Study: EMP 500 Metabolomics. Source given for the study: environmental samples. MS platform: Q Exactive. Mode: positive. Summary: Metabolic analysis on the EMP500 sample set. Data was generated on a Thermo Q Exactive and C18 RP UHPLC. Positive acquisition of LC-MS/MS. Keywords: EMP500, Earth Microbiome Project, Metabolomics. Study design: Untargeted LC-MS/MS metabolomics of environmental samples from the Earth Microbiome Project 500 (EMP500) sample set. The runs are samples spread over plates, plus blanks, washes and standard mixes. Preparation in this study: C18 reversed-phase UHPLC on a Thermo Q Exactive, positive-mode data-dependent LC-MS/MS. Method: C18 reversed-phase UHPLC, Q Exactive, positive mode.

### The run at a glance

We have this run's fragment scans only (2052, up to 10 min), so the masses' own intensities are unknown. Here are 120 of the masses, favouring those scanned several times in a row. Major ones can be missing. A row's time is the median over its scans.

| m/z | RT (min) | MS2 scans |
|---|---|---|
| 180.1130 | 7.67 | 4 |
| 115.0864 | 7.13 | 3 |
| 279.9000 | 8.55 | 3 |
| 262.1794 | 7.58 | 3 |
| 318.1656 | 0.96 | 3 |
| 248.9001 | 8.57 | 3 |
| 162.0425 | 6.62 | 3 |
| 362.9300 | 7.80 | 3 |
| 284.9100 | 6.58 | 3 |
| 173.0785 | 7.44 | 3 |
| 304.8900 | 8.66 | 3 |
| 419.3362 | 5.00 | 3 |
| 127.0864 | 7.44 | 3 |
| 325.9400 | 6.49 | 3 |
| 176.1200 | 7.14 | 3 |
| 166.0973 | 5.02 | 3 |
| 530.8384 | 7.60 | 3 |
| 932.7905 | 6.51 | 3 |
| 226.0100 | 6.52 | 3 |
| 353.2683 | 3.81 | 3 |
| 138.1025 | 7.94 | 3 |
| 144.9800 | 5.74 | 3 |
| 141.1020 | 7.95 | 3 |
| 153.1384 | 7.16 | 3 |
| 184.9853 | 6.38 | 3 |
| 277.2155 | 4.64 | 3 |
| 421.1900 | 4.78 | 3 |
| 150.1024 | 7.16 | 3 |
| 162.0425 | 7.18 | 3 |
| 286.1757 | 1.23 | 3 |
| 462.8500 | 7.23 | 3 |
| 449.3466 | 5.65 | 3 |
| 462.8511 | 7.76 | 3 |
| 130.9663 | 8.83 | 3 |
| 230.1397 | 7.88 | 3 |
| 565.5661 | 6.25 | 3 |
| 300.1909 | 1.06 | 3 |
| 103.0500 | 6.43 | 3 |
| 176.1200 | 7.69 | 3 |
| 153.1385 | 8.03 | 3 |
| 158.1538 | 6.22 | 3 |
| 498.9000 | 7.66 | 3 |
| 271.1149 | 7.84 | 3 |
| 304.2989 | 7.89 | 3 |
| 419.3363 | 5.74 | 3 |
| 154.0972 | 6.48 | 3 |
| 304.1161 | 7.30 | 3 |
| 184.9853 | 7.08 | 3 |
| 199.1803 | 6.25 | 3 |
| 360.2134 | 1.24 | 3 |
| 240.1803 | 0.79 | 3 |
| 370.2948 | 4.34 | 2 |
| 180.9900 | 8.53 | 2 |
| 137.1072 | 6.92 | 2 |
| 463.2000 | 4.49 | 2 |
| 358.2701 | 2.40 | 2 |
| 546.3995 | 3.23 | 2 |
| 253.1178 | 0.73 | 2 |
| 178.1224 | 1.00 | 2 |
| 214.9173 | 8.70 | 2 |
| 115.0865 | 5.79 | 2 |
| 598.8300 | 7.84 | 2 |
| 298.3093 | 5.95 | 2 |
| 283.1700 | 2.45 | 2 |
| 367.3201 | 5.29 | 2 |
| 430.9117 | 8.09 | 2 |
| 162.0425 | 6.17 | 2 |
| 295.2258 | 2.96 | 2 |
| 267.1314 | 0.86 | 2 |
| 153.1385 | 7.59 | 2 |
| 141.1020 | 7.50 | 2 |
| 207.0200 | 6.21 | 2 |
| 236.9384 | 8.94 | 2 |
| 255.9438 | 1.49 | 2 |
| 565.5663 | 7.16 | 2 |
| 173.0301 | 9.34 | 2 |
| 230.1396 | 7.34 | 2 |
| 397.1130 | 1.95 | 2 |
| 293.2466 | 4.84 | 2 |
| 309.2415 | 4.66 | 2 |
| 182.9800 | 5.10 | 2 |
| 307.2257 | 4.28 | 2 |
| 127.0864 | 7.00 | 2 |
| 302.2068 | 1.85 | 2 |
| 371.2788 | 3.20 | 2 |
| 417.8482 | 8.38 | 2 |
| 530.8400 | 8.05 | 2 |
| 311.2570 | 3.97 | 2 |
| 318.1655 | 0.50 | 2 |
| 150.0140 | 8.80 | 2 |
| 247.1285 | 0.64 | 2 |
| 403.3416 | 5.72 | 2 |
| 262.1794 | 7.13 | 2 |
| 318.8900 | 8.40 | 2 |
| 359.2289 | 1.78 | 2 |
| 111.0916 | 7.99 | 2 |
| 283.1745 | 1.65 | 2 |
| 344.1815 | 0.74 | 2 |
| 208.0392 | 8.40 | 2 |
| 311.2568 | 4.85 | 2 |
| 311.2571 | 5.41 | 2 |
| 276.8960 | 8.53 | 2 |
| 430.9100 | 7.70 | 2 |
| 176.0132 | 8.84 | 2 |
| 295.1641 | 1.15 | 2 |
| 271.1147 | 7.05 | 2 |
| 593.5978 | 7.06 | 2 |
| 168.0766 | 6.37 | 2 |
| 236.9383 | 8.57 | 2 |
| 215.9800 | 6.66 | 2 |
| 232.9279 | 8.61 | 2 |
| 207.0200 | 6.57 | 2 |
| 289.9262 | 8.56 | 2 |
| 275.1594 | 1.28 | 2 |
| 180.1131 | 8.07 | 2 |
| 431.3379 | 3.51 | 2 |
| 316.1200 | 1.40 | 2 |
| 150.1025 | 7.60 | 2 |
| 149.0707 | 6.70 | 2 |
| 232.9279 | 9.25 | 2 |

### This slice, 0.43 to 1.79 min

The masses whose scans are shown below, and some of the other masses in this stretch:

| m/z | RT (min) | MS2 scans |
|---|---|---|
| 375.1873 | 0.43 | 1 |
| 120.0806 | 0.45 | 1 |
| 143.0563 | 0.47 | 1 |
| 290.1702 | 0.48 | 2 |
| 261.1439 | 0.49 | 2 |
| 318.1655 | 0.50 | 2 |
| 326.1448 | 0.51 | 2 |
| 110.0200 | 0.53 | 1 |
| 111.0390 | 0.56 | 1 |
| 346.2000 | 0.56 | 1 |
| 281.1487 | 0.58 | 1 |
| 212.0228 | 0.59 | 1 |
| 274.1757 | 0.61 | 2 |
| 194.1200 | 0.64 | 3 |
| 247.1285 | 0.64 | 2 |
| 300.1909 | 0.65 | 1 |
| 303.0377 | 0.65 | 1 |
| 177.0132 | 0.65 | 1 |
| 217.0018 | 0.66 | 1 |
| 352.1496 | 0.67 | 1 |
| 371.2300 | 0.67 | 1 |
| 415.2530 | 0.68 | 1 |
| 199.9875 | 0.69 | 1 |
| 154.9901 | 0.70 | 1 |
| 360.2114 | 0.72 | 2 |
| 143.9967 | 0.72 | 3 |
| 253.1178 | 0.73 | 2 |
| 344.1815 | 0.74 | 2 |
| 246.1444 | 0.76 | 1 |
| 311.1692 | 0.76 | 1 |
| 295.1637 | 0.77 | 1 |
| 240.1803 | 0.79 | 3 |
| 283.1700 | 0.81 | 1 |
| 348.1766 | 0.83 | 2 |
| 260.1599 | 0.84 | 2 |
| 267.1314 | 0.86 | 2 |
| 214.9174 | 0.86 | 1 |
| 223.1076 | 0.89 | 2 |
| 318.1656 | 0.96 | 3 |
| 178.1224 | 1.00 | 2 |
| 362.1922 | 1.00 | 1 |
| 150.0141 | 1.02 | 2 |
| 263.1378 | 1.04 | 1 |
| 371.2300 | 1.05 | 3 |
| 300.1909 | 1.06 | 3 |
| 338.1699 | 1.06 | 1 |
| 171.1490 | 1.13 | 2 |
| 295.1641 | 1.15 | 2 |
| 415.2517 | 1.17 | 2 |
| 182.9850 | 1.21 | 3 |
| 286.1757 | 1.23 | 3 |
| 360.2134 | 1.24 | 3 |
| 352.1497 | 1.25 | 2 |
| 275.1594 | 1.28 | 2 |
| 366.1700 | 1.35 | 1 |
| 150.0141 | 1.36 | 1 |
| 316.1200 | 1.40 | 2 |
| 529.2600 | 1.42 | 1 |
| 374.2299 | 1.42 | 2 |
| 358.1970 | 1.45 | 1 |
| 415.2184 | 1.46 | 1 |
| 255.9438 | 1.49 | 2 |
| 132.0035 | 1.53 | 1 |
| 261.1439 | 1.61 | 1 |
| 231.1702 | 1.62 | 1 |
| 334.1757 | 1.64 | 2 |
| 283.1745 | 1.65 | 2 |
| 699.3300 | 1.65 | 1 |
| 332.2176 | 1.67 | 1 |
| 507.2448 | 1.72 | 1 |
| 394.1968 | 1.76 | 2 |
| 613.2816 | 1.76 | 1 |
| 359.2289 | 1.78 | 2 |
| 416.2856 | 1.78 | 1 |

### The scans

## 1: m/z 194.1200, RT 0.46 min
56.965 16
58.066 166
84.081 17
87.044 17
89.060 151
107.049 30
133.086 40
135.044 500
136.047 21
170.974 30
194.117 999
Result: Ion C11H16NO2+, likely [M+H]+ of C11H15NO2; structure open. (p = 0.84).
Annotated peaks:
  m/z 58.066 C3H8N+
  m/z 107.049 C7H7O+ loss of C4H9NO
  m/z 135.044 C8H7O2+ loss of C3H9N
  m/z 194.117 C11H16NO2+ (precursor)
Ranked candidates for C11H15NO2 [M+H]+:
  Butyl 4-aminobenzoate, CCCCOC(=O)c1ccc(N)cc1, p=0.20
  pentyl pyridine-4-carboxylate, CCCCCOC(=O)c1ccncc1, p=0.04
  something else, p=0.76

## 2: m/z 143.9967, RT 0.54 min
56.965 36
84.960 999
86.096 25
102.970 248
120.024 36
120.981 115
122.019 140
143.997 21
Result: Reads as inorganic or metal-containing ion. (p = 0.80)

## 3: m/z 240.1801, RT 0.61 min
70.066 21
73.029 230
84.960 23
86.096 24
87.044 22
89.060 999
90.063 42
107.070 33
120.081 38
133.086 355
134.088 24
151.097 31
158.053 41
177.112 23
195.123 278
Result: Tentatively 3,6,9,12-Tetraoxatetradecan-1-ol, CCOCCOCCOCCOCCO (C10H22O5, [M+NH4]+). (p = 0.54). Class: Organooxygen compounds.
Annotated peaks:
  m/z 73.029 C3H5O2+
  m/z 89.060 C4H9O2+
  m/z 195.123 C8H19O5+ loss of C2H7N
Ranked candidates for C10H22O5 [M+NH4]+:
  3,6,9,12-Tetraoxatetradecan-1-ol, CCOCCOCCOCCOCCO, p=0.54
  something else, p=0.46

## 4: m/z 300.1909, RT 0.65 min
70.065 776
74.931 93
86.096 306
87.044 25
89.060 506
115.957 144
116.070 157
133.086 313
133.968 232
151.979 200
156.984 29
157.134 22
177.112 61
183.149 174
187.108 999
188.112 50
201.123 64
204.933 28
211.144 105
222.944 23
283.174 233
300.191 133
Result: Tentatively Leu-Ala-Pro, CC(C)CC(N)C(=O)NC(C)C(=O)N1CCCC1C(=O)O or a related isomer (C14H25N3O4, [M+H]+). (p = 0.50).
Annotated peaks:
  m/z 70.065 C4H8N+
  m/z 86.096 C5H12N+
  m/z 116.070 C5H10NO2+
  m/z 183.149 C10H19N2O+
  m/z 187.108 C8H15N2O3+
  m/z 201.123 C9H17N2O3+ loss of C5H9NO
  m/z 211.144 C11H19N2O2+ loss of C3H7NO2
  m/z 300.191 C14H26N3O4+ (precursor)
Ranked candidates for C14H25N3O4 [M+H]+:
  Leu-Ala-Pro, CC(C)CC(N)C(=O)NC(C)C(=O)N1CCCC1C(=O)O, p=0.08
  Ile-Ala-Pro, CCC(C)C(N)C(=O)NC(C)C(=O)N1CCCC1C(=O)O, p=0.05
  something else, p=0.87

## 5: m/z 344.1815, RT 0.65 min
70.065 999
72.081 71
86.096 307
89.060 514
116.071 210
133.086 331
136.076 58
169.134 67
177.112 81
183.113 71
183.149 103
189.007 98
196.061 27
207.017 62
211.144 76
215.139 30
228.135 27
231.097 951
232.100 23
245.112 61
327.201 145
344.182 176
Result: Ion C15H26N3O6+, likely [M+H]+ of C15H25N3O6; structure open. (p = 0.73).
Annotated peaks:
  m/z 70.065 C4H8N+
  m/z 72.081 C4H10N+
  m/z 86.096 C5H12N+
  m/z 89.060 C4H9O2+
  m/z 116.071 C5H10NO2+
  m/z 133.086 C6H13O3+
  m/z 136.076 C8H10NO+
  m/z 169.134 C9H17N2O+
  m/z 177.112 C8H17O4+
  m/z 183.113 C9H15N2O2+
  m/z 183.149 C10H19N2O+
  m/z 211.144 C11H19N2O2+
  m/z 231.097 C9H15N2O5+
  m/z 245.112 C10H17N2O5+ loss of C5H9NO
  m/z 344.182 C15H26N3O6+ (precursor)
Ranked candidates for C15H25N3O6 [M+H]+:
  Leu-Asp-Pro, CC(C)CC(N)C(=O)NC(CC(=O)O)C(=O)N1CCCC1C(=O)O, p=0.08
  Ile-Asp-Pro, CCC(C)C(N)C(=O)NC(CC(=O)O)C(=O)N1CCCC1C(=O)O, p=0.06
  something else, p=0.86

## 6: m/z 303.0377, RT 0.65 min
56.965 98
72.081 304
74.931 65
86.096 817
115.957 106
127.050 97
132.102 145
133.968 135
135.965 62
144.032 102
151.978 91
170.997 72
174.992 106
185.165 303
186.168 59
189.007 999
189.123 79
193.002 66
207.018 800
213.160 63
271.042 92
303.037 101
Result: Reads as metal adduct ion. A better scan would help confirm this. (p = 0.80)

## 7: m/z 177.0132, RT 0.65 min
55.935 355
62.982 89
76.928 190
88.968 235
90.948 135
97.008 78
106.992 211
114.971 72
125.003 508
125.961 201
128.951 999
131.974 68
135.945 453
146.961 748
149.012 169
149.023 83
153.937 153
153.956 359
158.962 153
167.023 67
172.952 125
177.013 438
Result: Reads as inorganic or metal-containing ion. (p = 0.80)

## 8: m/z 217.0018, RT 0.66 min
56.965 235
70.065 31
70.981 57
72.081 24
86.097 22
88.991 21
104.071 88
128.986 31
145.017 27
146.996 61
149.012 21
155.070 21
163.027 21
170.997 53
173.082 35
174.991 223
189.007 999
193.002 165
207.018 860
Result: Reads as metal adduct ion. (p = 0.68)

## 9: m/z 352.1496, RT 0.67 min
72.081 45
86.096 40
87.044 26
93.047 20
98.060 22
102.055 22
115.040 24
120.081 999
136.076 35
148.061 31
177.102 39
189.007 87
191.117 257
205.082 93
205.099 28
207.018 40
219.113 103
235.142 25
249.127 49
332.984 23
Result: Tentatively Phe-Gly-Glu, NC(Cc1ccccc1)C(=O)NCC(=O)NC(CCC(=O)O)C(=O)O or a related isomer (C16H21N3O6, [M+H]+). (p = 0.57). Class: Polypeptides.
Annotated peaks:
  m/z 72.081 C4H10N+
  m/z 120.081 C8H10N+
  m/z 191.117 C11H15N2O+
  m/z 205.082 C7H13N2O5+
  m/z 219.113 C12H15N2O2+

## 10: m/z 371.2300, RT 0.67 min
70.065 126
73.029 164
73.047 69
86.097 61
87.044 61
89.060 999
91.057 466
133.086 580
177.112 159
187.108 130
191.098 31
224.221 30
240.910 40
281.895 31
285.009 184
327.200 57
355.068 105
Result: Fragments with one fitting formula: 89.060 C4H9O2+, 87.044 C4H7O2+, 86.097 C5H12N+, 73.029 C3H5O2+, 70.065 C4H8N+.

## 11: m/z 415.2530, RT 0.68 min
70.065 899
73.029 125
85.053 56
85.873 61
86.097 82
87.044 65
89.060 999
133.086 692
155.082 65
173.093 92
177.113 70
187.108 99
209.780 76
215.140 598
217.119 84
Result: Fragments with one fitting formula: 89.060 C4H9O2+, 87.044 C4H7O2+, 86.097 C5H12N+, 73.029 C3H5O2+, 70.065 C4H8N+.

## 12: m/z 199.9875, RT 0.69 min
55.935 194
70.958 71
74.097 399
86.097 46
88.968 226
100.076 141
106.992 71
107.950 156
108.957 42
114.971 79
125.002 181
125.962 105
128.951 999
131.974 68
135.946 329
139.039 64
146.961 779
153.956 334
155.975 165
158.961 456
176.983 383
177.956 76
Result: Reads as inorganic or metal-containing ion. (p = 0.80)

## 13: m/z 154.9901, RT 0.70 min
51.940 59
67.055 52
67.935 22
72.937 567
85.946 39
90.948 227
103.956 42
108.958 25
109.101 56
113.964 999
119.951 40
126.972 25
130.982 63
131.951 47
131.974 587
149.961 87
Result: Reads as inorganic or metal-containing ion. (p = 0.80)

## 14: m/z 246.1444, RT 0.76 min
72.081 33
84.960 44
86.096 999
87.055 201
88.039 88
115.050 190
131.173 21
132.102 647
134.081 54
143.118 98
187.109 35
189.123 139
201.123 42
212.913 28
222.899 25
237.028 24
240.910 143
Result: Tentatively Gly-Gly-Leu, CC(C)CC(NC(=O)CNC(=O)CN)C(=O)O or a related isomer (C10H19N3O4, [M+H]+). (p = 0.60). Class: Carboxylic acids and derivatives.
Annotated peaks:
  m/z 86.096 C5H12N+
  m/z 87.055 C3H7N2O+
  m/z 88.039 C3H6NO2+
  m/z 115.050 C4H7N2O2+
  m/z 132.102 C6H14NO2+
  m/z 134.081 C5H12NO3+
  m/z 143.118 C7H15N2O+
  m/z 189.123 C8H17N2O3+ loss of C2H3NO
  m/z 201.123 C9H17N2O3+ loss of CH3NO

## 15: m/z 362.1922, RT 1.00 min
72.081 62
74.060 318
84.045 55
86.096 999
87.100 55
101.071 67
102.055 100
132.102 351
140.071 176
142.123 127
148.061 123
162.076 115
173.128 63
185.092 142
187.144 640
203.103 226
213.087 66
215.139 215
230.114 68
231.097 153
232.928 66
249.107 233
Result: Tentatively Thr-Ile-Glu, CCC(C)C(NC(=O)C(N)C(C)O)C(=O)NC(CCC(=O)O)C(=O)O or a related isomer (C15H27N3O7, [M+H]+). (p = 0.51).
Annotated peaks:
  m/z 72.081 C4H10N+
  m/z 74.060 C3H8NO+
  m/z 84.045 C4H6NO+
  m/z 86.096 C5H12N+
  m/z 101.071 C4H9N2O+
  m/z 102.055 C4H8NO2+
  m/z 132.102 C6H14NO2+
  m/z 140.071 C7H10NO2+
  m/z 142.123 C8H16NO+
  m/z 148.061 C5H10NO4+
  m/z 162.076 C6H12NO4+
  m/z 173.128 C8H17N2O2+
  m/z 185.092 C8H13N2O3+
  m/z 187.144 C9H19N2O2+
  m/z 203.103 C8H15N2O4+
  m/z 213.087 C9H13N2O4+
  m/z 215.139 C10H19N2O3+
  m/z 230.114 C9H16N3O4+
  m/z 231.097 C9H15N2O5+
  m/z 249.107 C9H17N2O6+

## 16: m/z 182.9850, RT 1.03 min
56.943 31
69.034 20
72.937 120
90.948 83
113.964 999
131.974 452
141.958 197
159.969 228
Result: Reads as inorganic or metal-containing ion. (p = 0.80)

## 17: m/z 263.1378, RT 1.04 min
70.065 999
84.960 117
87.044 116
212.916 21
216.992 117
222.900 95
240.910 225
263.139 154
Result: Best ion formula, uncertain: C14H19N2O3+. (p = 0.60).
Annotated peaks:
  m/z 70.065 C4H8N+
  m/z 87.044 C4H7O2+
  m/z 263.139 C14H19N2O3+ (precursor)
Ranked candidates for C14H18N2O3 [M+H]+:
  Prolylyphenylalanine, O=C(O)C(Cc1ccccc1)NC(=O)C1CCCN1, p=0.16
  something else, p=0.84

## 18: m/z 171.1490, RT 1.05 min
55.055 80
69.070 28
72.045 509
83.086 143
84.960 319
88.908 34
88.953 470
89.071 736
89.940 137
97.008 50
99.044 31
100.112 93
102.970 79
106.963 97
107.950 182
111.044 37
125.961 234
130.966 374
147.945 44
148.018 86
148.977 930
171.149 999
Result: Best ion formula, uncertain: C9H19N2O+. Much of the strong signal is not assigned to this ion.

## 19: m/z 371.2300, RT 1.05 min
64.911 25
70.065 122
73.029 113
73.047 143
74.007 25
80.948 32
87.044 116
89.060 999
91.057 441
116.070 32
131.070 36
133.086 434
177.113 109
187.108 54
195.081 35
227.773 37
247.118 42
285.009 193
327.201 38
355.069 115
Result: Fragments with one fitting formula: 133.086 C6H13O3+, 89.060 C4H9O2+, 87.044 C4H7O2+, 73.029 C3H5O2+, 70.065 C4H8N+.

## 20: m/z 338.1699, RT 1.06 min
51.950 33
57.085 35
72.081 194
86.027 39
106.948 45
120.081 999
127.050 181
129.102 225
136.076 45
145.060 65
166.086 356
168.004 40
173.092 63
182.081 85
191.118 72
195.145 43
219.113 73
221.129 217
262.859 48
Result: Tentatively Ala-Phe-Thr, CC(N)C(=O)NC(Cc1ccccc1)C(=O)NC(C(=O)O)C(C)O or a related isomer (C16H23N3O5, [M+H]+). (p = 0.51).
Annotated peaks:
  m/z 72.081 C4H10N+
  m/z 120.081 C8H10N+
  m/z 127.050 C5H7N2O2+
  m/z 129.102 C6H13N2O+
  m/z 136.076 C8H10NO+
  m/z 145.060 C5H9N2O3+
  m/z 166.086 C9H12NO2+
  m/z 173.092 C7H13N2O3+
  m/z 182.081 C9H12NO3+
  m/z 191.118 C11H15N2O+
  m/z 219.113 C12H15N2O2+
  m/z 221.129 C12H17N2O2+
Ranked candidates for C16H23N3O5 [M+H]+:
  Ala-Phe-Thr, CC(N)C(=O)NC(Cc1ccccc1)C(=O)NC(C(=O)O)C(C)O, p=0.06
  Ala-Thr-Phe, CC(N)C(=O)NC(C(=O)NC(Cc1ccccc1)C(=O)O)C(C)O, p=0.05
  something else, p=0.89

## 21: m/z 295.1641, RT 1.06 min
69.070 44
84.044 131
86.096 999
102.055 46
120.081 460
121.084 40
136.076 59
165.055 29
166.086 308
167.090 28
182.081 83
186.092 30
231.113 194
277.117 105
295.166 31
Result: Tentatively H-Leu-Tyr-OH, CC(C)CC(N)C(=O)NC(Cc1ccc(O)cc1)C(=O)O or a related isomer (C15H22N2O4, [M+H]+). (p = 0.55). Class: Carboxylic acids and derivatives.
Annotated peaks:
  m/z 69.070 C5H9+
  m/z 84.044 C4H6NO+
  m/z 86.096 C5H12N+
  m/z 102.055 C4H8NO2+
  m/z 120.081 C8H10N+
  m/z 136.076 C8H10NO+
  m/z 166.086 C9H12NO2+
  m/z 182.081 C9H12NO3+
  m/z 231.113 C13H15N2O2+
  m/z 295.166 C15H23N2O4+ (precursor)

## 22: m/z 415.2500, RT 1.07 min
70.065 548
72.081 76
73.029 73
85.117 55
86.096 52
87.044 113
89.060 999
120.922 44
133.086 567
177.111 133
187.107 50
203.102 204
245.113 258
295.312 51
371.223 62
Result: Fragments with one fitting formula: 89.060 C4H9O2+, 87.044 C4H7O2+, 86.096 C5H12N+, 73.029 C3H5O2+, 72.081 C4H10N+, 70.065 C4H8N+.

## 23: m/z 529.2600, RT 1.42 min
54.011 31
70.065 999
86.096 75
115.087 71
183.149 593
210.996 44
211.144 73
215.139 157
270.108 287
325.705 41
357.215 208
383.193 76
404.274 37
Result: Best ion formula, uncertain: C22H37N6O9+. (p = 0.51).
Annotated peaks:
  m/z 70.065 C4H8N+
  m/z 86.096 C5H12N+
  m/z 115.087 C5H11N2O+
  m/z 183.149 C10H19N2O+
  m/z 211.144 C11H19N2O2+
  m/z 215.139 C10H19N2O3+
  m/z 270.108 C11H16N3O5+
  m/z 383.193 C17H27N4O6+

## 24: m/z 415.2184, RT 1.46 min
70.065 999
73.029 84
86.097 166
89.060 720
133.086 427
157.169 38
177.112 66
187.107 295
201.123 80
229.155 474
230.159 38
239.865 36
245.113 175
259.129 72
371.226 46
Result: Ion C18H31N4O7+, likely [M+H]+ of C18H30N4O7; structure open. A better scan would help confirm this. (p = 0.89).
Annotated peaks:
  m/z 70.065 C4H8N+
  m/z 73.029 C3H5O2+
  m/z 86.097 C5H12N+
  m/z 89.060 C4H9O2+
  m/z 133.086 C6H13O3+
  m/z 177.112 C8H17O4+
  m/z 187.107 C8H15N2O3+
  m/z 201.123 C9H17N2O3+
  m/z 229.155 C11H21N2O3+
  m/z 245.113 C10H17N2O5+
  m/z 259.129 C11H19N2O5+

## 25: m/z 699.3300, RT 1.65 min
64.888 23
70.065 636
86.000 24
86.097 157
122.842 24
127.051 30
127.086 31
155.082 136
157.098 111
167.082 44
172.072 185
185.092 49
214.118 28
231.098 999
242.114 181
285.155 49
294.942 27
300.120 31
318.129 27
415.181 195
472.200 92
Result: Fragments with one fitting formula: 155.082 C7H11N2O2+, 86.097 C5H12N+, 70.065 C4H8N+.

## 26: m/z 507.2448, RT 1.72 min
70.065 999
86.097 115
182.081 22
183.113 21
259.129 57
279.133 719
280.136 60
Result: Ion C24H35N4O8+, likely [M+H]+ of C24H34N4O8; structure open. (p = 0.73).
Annotated peaks:
  m/z 70.065 C4H8N+
  m/z 86.097 C5H12N+
  m/z 259.129 C11H19N2O5+
  m/z 279.133 C14H19N2O4+

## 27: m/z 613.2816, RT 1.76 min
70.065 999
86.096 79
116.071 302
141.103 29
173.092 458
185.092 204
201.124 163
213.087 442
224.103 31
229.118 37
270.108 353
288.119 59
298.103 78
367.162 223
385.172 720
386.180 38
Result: Fragments with one fitting formula: 173.092 C7H13N2O3+, 116.071 C5H10NO2+, 86.096 C5H12N+, 70.065 C4H8N+.

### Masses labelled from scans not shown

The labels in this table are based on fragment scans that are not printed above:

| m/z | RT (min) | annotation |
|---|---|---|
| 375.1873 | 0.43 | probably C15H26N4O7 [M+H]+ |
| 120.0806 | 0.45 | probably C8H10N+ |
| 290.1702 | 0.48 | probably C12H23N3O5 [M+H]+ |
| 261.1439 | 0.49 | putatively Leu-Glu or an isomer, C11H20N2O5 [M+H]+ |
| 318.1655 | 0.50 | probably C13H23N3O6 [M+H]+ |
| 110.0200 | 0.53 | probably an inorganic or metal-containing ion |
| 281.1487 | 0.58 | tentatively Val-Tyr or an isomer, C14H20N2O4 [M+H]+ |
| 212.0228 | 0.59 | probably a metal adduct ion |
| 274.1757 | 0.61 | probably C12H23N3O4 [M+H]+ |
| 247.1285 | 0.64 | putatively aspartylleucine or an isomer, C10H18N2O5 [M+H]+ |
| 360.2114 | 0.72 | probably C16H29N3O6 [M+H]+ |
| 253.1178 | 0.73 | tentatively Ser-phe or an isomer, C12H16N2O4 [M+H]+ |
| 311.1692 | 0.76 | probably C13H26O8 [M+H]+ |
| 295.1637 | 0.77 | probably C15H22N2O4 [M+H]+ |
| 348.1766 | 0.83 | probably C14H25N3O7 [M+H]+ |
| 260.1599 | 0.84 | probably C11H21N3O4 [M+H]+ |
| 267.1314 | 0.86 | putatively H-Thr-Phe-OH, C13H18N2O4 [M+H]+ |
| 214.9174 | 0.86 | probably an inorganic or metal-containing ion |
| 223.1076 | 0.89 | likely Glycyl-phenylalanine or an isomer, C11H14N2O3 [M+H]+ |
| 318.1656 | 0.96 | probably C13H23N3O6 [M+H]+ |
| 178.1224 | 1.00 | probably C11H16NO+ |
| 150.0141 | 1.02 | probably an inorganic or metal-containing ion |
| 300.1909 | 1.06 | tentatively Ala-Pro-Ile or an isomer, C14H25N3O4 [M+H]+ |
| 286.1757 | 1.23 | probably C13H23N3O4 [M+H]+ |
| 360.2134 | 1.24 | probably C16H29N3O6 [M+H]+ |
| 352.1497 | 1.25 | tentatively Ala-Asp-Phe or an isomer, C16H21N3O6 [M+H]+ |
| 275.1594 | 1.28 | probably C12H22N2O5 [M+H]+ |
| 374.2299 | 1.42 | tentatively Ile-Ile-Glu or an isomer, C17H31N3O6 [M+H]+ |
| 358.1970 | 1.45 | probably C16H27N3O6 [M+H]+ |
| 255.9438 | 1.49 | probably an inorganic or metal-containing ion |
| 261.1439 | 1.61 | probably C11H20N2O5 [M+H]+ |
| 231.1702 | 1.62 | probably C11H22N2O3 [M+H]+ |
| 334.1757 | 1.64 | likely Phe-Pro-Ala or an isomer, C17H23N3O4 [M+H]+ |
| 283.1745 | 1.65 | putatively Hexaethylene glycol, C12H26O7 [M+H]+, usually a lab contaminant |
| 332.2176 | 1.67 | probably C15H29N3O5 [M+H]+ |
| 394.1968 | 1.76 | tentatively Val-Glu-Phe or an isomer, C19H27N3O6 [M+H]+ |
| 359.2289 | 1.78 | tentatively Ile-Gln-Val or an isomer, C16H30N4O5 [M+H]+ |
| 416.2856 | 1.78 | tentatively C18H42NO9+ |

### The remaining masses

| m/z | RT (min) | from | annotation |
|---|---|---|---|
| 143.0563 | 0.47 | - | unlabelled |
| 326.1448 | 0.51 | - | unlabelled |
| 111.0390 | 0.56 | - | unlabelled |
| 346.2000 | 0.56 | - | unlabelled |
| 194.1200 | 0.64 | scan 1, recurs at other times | probably C11H15NO2 [M+H]+ (perhaps background, or a peak's tail) |
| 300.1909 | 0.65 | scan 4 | tentatively Leu-Ala-Pro or an isomer, C14H25N3O4 [M+H]+ |
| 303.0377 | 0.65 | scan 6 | probably a metal adduct ion |
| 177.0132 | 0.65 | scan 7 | probably an inorganic or metal-containing ion |
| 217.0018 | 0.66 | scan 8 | probably a metal adduct ion |
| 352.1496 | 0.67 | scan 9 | tentatively Phe-Gly-Glu or an isomer, C16H21N3O6 [M+H]+ |
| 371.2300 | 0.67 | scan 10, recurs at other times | unlabelled (perhaps background, or a peak's tail) |
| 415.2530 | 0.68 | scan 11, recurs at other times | unlabelled (perhaps background, or a peak's tail) |
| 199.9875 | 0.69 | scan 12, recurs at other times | probably an inorganic or metal-containing ion (perhaps background, or a peak's tail) |
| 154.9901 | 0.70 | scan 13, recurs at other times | probably an inorganic or metal-containing ion (perhaps background, or a peak's tail) |
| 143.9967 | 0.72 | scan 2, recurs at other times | probably an inorganic or metal-containing ion (perhaps background, or a peak's tail) |
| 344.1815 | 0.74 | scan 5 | probably C15H25N3O6 [M+H]+ |
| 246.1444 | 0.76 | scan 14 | tentatively Gly-Gly-Leu or an isomer, C10H19N3O4 [M+H]+ |
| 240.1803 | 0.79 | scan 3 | tentatively 3,6,9,12-Tetraoxatetradecan-1-ol, C10H22O5 [M+NH4]+, usually a lab contaminant |
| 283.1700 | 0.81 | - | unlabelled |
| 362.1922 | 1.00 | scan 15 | tentatively Thr-Ile-Glu or an isomer, C15H27N3O7 [M+H]+ |
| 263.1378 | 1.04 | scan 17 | tentatively C14H19N2O3+ |
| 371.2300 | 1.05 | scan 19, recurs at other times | unlabelled (perhaps background, or a peak's tail) |
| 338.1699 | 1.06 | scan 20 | tentatively Ala-Phe-Thr or an isomer, C16H23N3O5 [M+H]+ |
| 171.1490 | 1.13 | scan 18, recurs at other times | tentatively C9H19N2O+ (the spectrum may be mixed) (perhaps background, or a peak's tail) |
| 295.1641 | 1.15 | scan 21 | tentatively H-Leu-Tyr-OH or an isomer, C15H22N2O4 [M+H]+ |
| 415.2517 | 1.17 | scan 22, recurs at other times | unlabelled (perhaps background, or a peak's tail) |
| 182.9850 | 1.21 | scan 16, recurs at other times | probably an inorganic or metal-containing ion (perhaps background, or a peak's tail) |
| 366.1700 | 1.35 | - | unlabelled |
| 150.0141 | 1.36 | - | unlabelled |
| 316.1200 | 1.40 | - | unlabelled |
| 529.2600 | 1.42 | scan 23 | tentatively C22H37N6O9+ |
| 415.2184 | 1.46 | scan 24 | probably C18H30N4O7 [M+H]+ |
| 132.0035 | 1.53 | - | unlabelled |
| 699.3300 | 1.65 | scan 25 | unlabelled |
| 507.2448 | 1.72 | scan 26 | probably C24H34N4O8 [M+H]+ |
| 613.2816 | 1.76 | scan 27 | unlabelled |